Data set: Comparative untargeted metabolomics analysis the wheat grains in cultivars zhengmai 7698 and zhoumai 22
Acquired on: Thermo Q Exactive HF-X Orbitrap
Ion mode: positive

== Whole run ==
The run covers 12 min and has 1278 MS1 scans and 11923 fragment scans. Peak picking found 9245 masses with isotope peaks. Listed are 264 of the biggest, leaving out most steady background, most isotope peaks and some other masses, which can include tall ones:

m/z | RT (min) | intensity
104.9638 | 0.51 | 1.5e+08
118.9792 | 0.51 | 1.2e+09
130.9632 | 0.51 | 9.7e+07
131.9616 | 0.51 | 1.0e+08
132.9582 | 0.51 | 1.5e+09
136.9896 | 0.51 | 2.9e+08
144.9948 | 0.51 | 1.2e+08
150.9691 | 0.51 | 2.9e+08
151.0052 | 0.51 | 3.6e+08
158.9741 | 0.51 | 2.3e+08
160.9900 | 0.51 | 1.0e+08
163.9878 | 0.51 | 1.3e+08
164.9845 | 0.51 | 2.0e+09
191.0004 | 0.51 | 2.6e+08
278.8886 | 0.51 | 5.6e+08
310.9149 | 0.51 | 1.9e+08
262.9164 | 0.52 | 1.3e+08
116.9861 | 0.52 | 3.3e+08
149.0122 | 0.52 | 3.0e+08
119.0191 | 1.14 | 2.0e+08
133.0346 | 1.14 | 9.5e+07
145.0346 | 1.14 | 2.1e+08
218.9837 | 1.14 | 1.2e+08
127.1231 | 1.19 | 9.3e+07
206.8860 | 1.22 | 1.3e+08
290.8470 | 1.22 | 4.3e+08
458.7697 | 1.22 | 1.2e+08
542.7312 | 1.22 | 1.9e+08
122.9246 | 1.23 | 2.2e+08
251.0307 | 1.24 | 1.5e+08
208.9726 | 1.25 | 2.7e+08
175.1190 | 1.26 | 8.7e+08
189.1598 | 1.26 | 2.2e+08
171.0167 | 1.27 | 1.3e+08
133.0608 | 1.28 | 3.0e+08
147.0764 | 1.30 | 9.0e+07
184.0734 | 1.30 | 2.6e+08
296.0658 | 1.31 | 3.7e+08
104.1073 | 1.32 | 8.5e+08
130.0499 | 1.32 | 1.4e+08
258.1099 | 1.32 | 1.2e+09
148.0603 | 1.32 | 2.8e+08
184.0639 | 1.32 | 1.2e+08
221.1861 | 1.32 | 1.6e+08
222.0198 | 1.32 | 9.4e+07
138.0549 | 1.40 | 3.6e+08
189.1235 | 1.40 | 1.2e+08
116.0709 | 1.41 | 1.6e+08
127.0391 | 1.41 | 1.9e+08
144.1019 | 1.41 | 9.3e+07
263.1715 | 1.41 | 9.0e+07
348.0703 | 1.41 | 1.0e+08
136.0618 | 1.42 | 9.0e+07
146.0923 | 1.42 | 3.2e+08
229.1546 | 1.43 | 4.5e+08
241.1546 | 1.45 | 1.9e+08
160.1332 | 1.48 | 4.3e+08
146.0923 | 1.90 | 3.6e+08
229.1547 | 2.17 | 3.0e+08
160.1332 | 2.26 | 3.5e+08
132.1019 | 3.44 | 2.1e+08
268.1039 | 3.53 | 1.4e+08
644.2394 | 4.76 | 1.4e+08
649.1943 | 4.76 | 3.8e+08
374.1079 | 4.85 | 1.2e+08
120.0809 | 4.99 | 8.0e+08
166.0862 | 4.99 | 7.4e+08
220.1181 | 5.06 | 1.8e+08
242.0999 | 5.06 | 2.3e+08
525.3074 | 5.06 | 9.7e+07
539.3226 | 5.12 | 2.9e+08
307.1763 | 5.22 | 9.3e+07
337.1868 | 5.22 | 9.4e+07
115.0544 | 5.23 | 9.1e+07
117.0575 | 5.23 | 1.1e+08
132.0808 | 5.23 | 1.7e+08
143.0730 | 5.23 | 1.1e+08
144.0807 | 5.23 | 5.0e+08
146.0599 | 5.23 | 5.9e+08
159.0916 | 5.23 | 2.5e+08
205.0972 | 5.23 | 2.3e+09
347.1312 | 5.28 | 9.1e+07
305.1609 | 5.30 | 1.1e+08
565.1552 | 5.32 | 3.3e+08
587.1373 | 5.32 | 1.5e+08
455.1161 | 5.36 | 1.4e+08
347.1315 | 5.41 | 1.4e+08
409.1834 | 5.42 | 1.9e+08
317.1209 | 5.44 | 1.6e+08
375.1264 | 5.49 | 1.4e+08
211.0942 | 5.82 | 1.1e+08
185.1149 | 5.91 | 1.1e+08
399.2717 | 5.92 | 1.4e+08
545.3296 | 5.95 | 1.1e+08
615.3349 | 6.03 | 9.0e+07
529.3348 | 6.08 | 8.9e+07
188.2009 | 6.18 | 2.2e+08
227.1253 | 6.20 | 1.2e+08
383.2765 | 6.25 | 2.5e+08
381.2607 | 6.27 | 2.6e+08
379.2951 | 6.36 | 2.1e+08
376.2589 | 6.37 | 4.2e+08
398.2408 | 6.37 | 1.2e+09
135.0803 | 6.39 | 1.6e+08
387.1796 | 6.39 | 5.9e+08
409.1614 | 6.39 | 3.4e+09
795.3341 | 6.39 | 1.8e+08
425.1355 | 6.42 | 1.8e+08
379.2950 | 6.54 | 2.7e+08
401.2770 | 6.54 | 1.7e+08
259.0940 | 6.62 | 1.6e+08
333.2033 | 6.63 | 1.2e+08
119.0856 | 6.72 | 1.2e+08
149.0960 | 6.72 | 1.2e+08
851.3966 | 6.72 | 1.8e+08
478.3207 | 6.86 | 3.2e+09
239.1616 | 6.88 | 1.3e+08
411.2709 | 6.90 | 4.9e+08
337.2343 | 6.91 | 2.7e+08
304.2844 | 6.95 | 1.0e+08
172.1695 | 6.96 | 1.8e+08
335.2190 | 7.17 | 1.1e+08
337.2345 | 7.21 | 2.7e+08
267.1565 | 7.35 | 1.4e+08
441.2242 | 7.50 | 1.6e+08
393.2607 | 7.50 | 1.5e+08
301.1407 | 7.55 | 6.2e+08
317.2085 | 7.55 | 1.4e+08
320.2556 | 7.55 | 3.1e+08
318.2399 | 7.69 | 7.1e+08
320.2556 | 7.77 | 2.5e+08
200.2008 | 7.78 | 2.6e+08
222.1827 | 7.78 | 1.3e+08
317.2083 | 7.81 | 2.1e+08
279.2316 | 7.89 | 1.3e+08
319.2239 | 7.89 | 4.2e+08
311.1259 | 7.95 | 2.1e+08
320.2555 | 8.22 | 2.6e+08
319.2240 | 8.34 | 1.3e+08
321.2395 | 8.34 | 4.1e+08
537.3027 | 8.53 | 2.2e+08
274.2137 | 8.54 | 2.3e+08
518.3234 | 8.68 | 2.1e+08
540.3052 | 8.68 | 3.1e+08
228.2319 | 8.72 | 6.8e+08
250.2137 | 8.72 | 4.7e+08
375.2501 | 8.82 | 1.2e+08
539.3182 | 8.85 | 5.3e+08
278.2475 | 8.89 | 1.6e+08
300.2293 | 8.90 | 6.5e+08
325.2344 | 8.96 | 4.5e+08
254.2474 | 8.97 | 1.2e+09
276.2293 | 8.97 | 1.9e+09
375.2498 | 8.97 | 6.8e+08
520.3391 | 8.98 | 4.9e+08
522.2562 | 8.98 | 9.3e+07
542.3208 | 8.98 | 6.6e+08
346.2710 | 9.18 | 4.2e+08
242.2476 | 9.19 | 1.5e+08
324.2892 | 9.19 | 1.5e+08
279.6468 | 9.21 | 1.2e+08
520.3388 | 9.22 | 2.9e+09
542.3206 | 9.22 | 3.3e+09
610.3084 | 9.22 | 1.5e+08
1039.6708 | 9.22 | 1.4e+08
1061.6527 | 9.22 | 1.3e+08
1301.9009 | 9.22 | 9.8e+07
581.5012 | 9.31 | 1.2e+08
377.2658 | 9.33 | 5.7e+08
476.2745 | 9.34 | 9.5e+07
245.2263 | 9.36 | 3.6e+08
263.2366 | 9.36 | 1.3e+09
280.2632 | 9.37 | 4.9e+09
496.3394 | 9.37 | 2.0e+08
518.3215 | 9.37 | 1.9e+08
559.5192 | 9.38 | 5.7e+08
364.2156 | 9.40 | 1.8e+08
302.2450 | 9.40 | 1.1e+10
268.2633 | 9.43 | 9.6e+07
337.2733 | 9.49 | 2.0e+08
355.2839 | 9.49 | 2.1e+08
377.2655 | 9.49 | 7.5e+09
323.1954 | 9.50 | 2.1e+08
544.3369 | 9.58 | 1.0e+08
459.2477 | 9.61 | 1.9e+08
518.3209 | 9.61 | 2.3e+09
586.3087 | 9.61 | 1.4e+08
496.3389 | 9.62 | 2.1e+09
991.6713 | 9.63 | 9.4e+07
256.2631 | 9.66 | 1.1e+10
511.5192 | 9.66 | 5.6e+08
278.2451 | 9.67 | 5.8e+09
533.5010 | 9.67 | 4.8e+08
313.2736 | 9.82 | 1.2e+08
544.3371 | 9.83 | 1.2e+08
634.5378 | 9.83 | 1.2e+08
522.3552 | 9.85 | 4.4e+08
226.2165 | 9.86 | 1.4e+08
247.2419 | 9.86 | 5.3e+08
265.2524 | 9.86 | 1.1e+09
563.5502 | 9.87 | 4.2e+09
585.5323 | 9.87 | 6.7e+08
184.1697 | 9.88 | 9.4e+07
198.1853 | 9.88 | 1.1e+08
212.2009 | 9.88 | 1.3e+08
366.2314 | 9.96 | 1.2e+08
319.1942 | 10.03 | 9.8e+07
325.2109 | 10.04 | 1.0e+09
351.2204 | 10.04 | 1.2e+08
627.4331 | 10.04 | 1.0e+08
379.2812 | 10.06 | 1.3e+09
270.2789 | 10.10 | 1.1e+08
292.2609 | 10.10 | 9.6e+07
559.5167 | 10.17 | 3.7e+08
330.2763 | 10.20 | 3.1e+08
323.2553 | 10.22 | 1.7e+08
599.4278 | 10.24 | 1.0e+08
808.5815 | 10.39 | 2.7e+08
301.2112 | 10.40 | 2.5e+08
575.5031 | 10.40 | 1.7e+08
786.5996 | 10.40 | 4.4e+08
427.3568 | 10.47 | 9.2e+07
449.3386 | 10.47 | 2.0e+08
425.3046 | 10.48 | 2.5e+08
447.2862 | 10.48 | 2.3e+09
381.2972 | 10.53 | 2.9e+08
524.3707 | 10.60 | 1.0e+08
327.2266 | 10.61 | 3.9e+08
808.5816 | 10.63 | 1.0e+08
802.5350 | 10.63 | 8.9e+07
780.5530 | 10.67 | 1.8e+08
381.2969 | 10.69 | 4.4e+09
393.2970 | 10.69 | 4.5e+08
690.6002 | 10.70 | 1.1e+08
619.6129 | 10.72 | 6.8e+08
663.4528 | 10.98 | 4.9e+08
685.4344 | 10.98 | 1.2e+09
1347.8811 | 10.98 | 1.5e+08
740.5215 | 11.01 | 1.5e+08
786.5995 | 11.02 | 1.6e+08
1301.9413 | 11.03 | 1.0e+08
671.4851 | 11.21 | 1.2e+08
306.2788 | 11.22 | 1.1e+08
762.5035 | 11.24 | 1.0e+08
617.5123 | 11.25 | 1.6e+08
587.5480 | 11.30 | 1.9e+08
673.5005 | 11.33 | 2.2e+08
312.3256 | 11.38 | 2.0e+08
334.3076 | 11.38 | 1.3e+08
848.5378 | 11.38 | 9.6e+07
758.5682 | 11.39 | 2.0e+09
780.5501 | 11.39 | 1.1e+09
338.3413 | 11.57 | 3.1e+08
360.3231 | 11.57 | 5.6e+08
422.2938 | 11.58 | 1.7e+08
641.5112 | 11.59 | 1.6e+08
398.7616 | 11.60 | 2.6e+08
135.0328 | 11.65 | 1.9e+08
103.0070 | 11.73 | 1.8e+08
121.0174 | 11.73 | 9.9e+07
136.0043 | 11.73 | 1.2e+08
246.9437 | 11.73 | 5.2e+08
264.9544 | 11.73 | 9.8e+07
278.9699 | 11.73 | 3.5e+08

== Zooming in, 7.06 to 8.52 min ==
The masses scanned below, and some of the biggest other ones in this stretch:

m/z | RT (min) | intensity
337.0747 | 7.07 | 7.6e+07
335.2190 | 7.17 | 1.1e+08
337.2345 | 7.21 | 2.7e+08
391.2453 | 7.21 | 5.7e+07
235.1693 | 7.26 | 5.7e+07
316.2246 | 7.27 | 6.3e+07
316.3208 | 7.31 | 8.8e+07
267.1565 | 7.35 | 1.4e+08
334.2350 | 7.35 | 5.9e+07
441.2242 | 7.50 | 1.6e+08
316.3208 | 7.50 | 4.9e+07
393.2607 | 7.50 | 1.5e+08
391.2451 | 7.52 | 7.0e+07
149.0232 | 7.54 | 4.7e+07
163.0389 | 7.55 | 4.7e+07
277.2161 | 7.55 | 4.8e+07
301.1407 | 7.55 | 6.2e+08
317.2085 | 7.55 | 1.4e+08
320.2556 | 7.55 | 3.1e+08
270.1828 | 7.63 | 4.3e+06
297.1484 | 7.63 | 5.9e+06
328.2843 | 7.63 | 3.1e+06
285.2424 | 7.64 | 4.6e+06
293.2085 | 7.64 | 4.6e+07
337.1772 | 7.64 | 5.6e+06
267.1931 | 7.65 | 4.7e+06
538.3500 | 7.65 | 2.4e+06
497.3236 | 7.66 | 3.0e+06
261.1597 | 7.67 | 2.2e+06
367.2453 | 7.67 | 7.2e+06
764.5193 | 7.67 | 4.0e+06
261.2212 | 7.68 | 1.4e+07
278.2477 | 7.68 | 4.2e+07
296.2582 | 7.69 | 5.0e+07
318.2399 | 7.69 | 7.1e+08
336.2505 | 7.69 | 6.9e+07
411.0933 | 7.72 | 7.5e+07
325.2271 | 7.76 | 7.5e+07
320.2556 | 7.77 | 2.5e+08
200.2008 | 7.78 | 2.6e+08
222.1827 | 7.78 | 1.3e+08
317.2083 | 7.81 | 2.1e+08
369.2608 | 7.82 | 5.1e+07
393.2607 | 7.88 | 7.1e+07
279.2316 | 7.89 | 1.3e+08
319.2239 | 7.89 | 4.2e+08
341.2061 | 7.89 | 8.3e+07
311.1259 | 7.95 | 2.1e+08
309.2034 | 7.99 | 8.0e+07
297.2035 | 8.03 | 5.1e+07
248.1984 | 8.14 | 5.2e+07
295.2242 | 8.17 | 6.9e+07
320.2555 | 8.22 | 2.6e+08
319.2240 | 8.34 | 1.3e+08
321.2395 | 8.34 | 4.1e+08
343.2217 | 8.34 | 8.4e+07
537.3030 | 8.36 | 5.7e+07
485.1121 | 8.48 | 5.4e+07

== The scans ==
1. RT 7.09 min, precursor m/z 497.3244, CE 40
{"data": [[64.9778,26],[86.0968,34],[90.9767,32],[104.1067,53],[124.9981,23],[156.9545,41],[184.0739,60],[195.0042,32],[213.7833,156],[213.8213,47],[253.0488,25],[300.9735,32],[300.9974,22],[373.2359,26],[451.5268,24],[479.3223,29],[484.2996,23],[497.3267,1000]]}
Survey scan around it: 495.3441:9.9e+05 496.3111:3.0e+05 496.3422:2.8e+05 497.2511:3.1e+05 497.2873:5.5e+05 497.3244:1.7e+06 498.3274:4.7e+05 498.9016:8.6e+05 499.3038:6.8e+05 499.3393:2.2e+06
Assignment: Fragments with one fitting formula: 104.1067 C5H14NO+, 86.0968 C5H12N+.

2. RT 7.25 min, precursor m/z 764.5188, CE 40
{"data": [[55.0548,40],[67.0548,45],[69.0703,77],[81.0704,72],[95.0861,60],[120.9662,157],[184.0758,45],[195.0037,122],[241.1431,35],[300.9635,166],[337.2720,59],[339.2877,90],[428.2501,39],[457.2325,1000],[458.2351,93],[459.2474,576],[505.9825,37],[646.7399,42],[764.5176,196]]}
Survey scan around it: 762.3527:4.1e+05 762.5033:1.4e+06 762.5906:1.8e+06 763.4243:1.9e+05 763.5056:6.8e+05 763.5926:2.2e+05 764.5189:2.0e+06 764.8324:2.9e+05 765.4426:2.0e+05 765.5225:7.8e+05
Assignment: Fragments with one fitting formula: 95.0861 C7H11+, 81.0704 C6H9+, 69.0703 C5H9+.

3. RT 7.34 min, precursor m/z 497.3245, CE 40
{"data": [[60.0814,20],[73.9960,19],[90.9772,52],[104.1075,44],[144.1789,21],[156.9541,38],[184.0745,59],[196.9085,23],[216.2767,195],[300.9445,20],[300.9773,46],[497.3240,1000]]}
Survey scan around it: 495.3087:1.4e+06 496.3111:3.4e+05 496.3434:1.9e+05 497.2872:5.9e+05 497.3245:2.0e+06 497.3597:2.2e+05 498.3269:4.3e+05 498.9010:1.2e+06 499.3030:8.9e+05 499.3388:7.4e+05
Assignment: Fragments with one fitting formula: 104.1075 C5H14NO+, 60.0814 C3H10N+.

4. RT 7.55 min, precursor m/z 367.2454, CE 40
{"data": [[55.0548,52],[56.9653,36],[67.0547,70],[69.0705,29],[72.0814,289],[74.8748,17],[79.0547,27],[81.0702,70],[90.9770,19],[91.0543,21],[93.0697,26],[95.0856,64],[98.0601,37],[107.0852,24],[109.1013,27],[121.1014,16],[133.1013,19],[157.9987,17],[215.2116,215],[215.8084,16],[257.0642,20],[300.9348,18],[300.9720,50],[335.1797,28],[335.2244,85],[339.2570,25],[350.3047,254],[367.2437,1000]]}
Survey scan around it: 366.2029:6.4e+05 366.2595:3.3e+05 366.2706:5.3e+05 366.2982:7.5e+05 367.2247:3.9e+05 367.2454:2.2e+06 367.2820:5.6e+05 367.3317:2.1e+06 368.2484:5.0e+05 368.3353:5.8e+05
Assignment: Fragments with one fitting formula: 95.0856 C7H11+, 81.0702 C6H9+, 72.0814 C4H10N+, 67.0547 C5H7+, 55.0548 C4H7+. The spectrum may be mixed.

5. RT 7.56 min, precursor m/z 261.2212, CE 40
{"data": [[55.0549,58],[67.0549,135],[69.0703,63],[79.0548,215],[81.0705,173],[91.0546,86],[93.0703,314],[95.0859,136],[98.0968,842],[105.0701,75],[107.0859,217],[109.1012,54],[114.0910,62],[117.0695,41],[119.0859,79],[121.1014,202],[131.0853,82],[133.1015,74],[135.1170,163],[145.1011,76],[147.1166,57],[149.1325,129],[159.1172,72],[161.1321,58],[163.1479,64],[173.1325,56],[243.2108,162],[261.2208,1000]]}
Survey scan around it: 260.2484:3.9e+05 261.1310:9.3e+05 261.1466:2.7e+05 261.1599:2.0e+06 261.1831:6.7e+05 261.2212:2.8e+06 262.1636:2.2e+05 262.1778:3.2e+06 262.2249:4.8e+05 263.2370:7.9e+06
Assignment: Fragments: 107.0859 C8H11+, 93.0703 C7H9+, 79.0548 C6H7+. Ion formula C18H29O+; adduct and structure open. The spectrum may be mixed.

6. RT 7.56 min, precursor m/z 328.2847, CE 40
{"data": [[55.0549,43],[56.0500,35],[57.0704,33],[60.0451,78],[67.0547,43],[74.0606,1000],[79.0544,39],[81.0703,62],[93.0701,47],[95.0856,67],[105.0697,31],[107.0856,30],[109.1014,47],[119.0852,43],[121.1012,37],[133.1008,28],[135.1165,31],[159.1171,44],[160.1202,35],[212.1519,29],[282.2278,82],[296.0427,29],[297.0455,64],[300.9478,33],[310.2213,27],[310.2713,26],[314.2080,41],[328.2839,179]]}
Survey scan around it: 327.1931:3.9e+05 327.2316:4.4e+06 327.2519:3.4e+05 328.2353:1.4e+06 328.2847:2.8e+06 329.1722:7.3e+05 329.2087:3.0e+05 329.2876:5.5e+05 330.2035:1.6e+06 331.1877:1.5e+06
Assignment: Ion formula C19H38NO3+; adduct and structure open.

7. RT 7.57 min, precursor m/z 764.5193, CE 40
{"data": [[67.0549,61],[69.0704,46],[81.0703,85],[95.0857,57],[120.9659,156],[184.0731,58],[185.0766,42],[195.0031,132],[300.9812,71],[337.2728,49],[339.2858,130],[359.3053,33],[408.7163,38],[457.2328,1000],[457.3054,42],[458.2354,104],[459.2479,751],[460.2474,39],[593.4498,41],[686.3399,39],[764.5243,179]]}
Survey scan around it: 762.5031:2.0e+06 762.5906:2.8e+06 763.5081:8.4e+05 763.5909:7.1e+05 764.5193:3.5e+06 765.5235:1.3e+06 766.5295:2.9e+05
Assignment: Fragments with one fitting formula: 95.0857 C7H11+, 81.0703 C6H9+, 67.0549 C5H7+.

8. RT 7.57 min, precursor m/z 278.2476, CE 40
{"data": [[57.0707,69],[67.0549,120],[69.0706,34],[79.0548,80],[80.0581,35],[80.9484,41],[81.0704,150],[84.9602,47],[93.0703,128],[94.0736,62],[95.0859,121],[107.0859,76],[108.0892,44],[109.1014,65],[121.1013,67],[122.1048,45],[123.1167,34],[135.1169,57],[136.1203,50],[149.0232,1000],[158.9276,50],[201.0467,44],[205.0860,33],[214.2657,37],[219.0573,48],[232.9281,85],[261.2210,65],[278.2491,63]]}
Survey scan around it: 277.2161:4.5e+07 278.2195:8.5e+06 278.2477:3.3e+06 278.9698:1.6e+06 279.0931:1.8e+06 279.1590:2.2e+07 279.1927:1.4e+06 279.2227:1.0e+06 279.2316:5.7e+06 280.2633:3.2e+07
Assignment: Assigned product ions: 95.0859 C7H11+, 93.0703 C7H9+, 81.0704 C6H9+, 67.0549 C5H7+. Ion formula probably C18H32NO+. Much of the strong signal is not assigned to this ion. The spectrum may be mixed.

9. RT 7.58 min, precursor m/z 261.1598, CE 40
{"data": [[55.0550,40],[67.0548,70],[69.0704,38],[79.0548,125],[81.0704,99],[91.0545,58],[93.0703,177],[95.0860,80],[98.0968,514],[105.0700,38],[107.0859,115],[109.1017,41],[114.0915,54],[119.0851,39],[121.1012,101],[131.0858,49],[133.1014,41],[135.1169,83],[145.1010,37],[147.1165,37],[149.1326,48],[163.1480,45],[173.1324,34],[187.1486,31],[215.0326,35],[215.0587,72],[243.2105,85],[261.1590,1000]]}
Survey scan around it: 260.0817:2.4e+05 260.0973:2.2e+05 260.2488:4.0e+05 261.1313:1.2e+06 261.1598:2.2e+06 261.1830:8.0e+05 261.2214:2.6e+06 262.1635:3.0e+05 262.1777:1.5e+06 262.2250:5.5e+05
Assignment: Ion C15H21N2O2+, likely [M+H]+ of C15H20N2O2; structure open. The spectrum may be mixed.

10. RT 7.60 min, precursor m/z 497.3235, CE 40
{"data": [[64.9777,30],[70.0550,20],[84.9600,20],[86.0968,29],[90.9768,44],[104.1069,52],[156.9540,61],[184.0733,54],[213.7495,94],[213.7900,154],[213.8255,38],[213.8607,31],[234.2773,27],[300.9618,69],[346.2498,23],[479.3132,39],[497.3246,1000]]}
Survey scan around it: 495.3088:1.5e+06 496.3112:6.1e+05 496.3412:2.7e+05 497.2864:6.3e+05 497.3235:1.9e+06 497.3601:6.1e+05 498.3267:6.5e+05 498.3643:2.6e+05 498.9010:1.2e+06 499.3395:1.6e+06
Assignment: Losses from the precursor: H2O to 479.3132. Fragments with one fitting formula: 104.1069 C5H14NO+, 86.0968 C5H12N+.

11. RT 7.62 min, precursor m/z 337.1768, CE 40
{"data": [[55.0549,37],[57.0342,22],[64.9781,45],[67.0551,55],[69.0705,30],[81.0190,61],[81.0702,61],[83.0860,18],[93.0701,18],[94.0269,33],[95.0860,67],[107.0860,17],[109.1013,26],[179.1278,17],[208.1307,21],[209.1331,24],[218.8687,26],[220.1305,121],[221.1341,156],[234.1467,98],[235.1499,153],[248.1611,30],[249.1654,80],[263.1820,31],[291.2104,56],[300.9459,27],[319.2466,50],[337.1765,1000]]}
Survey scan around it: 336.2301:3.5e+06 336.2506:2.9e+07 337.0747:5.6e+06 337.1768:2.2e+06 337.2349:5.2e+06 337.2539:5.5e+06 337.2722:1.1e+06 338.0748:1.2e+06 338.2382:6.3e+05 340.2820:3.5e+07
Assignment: Ion formula probably C20H26NaO3+. Another ion of the same compound would help confirm this. The spectrum may be mixed.

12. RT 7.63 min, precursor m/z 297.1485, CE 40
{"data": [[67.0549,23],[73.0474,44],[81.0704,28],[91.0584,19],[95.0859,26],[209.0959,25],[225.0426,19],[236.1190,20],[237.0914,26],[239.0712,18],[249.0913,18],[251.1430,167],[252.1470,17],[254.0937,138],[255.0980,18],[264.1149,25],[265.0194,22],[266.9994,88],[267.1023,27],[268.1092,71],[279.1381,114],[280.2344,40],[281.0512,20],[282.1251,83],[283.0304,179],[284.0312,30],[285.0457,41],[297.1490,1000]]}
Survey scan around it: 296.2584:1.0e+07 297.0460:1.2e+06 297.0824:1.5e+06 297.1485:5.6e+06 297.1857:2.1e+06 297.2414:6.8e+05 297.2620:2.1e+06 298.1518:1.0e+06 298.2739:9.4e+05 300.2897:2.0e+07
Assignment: Ion formula C19H21O3+; adduct and structure open. Possibly formed in the source. The spectrum may be mixed.

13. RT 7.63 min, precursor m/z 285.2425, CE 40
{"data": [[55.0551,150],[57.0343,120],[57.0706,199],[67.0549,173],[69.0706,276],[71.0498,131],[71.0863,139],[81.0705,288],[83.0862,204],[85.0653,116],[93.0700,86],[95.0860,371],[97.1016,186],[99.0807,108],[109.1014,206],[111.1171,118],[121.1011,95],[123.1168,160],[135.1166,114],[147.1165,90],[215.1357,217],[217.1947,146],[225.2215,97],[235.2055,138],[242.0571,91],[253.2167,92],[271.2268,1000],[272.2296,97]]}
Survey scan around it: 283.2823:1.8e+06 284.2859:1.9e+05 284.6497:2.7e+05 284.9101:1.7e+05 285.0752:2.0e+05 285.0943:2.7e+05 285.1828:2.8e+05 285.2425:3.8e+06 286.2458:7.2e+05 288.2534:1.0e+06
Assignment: Ion C17H33O3+, likely [M+H]+ of C17H32O3; structure open.
Structure candidates for C17H32O3 [M+H]+, most likely first: 0.10 methyl 12-oxohexadecanoate, CCCCC(=O)CCCCCCCCCCC(=O)OC | 0.03 methyl 11-oxohexadecanoate, CCCCCC(=O)CCCCCCCCCC(=O)OC | 0.87 other

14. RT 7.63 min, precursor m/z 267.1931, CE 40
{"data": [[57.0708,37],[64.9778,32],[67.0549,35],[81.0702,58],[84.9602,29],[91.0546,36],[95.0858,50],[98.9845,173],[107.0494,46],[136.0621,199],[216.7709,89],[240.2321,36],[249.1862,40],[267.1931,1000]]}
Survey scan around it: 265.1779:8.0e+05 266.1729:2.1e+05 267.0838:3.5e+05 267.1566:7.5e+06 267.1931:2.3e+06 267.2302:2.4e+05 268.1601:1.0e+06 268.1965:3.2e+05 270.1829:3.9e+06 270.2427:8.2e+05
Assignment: Fragments with one fitting formula: 136.0621 C5H6N5+, 67.0549 C5H7+. The spectrum may be mixed.

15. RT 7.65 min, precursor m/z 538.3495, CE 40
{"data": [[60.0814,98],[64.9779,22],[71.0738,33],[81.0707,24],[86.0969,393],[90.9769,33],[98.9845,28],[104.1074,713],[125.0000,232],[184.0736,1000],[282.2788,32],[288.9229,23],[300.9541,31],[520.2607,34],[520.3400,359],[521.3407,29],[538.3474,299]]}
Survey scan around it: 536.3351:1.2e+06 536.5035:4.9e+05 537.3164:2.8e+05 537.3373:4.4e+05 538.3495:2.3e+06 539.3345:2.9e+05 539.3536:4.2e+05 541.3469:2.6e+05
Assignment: Likely the lipid LPC 18:1;O (C26H52NO8P, [M+H]+).

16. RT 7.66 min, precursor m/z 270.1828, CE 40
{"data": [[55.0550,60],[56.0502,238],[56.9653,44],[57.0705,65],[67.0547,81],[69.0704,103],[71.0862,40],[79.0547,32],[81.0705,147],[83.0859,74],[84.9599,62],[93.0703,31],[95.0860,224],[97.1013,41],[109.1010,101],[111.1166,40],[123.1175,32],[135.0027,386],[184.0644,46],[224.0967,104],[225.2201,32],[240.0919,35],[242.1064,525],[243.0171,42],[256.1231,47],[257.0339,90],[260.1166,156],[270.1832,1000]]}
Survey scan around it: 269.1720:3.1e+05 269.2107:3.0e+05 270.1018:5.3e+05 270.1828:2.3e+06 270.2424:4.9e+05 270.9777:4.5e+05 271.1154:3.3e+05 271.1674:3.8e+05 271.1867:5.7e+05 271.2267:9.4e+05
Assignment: Ion formula C16H25NNaO+; adduct and structure open. Another ion of the same compound would help confirm this.

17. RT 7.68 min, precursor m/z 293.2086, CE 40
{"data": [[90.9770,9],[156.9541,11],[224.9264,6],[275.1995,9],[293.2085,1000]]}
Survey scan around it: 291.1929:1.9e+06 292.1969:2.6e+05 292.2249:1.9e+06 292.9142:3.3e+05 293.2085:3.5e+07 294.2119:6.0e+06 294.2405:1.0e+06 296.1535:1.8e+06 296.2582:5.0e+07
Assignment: Ion formula probably C16H30NaO3+. Another ion of the same compound would help confirm this.

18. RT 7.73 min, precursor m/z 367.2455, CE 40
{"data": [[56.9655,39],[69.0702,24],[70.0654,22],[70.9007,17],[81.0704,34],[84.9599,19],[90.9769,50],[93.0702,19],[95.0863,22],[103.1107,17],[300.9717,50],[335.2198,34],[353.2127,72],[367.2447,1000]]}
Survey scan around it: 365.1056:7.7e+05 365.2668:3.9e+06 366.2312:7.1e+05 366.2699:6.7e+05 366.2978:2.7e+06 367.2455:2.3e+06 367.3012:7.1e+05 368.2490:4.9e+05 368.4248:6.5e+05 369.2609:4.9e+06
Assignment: Losses from the precursor: CH4O to 335.2198. Fragments with one fitting formula: 95.0863 C7H11+, 93.0702 C7H9+, 81.0704 C6H9+, 70.0654 C4H8N+, 69.0702 C5H9+.

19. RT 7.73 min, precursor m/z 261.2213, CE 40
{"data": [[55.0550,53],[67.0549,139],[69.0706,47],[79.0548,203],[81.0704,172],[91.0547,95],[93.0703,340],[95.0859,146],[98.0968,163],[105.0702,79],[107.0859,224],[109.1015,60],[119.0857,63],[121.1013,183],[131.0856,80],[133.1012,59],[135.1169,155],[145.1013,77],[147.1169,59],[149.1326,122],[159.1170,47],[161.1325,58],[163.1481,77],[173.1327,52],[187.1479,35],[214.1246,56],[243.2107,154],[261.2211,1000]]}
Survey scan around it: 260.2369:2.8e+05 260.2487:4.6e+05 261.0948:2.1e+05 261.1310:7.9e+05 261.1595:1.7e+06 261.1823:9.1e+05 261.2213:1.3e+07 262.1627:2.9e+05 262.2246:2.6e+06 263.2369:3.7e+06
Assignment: Ion formula C18H29O+; adduct and structure open.

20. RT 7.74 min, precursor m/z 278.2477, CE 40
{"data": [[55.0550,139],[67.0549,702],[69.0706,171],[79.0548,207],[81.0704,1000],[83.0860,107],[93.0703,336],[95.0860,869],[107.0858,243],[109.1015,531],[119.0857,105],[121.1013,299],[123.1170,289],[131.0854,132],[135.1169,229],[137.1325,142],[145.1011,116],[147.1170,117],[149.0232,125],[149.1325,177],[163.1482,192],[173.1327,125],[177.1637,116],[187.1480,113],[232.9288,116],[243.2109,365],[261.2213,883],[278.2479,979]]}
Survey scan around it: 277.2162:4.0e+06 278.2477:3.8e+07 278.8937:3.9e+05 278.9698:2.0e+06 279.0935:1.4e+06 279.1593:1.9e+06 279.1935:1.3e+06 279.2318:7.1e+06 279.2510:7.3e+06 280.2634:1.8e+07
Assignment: Ion formula C18H32NO+; adduct and structure open.

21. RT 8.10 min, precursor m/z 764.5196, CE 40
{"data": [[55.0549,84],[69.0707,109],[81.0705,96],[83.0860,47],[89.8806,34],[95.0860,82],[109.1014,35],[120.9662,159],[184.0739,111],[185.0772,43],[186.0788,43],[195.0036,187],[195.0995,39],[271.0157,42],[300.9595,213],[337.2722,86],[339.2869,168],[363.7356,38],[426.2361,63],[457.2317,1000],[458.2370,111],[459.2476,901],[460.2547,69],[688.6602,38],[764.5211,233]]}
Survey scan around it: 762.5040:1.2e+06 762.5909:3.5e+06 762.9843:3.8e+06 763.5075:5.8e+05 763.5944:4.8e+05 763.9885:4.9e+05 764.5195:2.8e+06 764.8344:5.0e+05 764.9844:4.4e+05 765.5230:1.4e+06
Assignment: Fragments with one fitting formula: 95.0860 C7H11+, 81.0705 C6H9+, 69.0707 C5H9+, 55.0549 C4H7+.

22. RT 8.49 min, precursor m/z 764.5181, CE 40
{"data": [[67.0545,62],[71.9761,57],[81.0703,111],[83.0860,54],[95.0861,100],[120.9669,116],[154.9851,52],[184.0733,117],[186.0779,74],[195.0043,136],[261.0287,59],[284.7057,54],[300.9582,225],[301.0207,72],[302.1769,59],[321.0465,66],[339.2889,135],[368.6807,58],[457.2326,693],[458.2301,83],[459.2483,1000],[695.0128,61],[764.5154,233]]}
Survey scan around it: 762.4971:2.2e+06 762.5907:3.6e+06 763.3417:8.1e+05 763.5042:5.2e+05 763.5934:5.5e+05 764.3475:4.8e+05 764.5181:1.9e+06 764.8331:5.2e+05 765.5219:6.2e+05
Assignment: Fragments with one fitting formula: 95.0861 C7H11+, 83.0860 C6H11+, 81.0703 C6H9+, 67.0545 C5H7+.

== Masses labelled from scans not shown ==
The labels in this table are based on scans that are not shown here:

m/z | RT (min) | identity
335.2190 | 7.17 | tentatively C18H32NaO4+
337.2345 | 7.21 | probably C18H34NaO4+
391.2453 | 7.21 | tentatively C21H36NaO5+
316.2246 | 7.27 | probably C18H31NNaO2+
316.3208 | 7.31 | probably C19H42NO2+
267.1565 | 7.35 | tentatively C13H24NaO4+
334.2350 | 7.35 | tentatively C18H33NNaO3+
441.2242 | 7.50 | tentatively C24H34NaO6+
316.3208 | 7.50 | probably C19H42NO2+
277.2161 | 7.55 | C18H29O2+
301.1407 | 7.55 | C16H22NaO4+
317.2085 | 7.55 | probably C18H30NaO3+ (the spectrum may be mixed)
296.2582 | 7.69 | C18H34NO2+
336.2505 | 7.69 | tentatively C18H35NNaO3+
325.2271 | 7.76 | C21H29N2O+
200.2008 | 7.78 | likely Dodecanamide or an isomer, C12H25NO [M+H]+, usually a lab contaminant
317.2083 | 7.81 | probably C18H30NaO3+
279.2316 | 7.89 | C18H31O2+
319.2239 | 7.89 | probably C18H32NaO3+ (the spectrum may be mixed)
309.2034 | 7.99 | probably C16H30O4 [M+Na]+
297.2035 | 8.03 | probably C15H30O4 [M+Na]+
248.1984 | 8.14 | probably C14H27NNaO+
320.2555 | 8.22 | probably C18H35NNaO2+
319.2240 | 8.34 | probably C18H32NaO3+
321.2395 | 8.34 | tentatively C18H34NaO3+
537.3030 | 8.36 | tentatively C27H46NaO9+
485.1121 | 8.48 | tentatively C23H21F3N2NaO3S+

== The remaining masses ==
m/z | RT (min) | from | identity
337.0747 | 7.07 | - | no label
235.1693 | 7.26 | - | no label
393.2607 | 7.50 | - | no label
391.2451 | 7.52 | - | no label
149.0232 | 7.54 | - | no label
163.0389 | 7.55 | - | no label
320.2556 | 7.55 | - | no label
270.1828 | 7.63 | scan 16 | probably C16H25NNaO+
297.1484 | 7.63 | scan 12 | C19H21O3+ (the spectrum may be mixed)
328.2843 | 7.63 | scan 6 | C19H38NO3+
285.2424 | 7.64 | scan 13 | probably C17H32O3 [M+H]+
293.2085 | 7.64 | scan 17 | tentatively C16H30NaO3+
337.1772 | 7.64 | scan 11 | tentatively C20H26NaO3+ (the spectrum may be mixed)
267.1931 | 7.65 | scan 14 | no label
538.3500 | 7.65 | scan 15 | likely LPC 18:1;O, C26H52NO8P [M+H]+
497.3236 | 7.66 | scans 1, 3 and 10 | no label
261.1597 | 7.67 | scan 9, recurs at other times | probably C15H20N2O2 [M+H]+ (the spectrum may be mixed) (perhaps background, or a peak's tail)
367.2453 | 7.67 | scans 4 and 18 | no label
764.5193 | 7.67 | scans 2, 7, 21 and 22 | no label
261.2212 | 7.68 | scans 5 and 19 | C18H29O+ (the spectrum may be mixed)
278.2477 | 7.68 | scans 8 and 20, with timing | probably [M+H-H2O]+ of the molecule that gives 296.2582 (C18H33NO2)
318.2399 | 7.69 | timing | probably [M+Na]+ of the molecule that gives 296.2582 (C18H33NO2)
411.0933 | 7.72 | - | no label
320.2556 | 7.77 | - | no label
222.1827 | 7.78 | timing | probably [M+Na]+ of the molecule that gives 200.2008 (likely Dodecanamide or an isomer), usually a lab contaminant
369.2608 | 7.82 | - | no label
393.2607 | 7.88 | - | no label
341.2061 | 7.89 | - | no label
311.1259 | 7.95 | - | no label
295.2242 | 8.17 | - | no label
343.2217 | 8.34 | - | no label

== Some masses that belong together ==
- At 7.69 min, 3 masses probably come from one molecule, C18H33NO2: 296.2582 [M+H]+, 318.2399 [M+Na]+ and 278.2477 [M+H-H2O]+.
- At 7.78 min, 2 masses probably come from one molecule, likely Dodecanamide or an isomer (C12H25NO), usually a lab contaminant: 200.2008 [M+H]+ and 222.1827 [M+Na]+.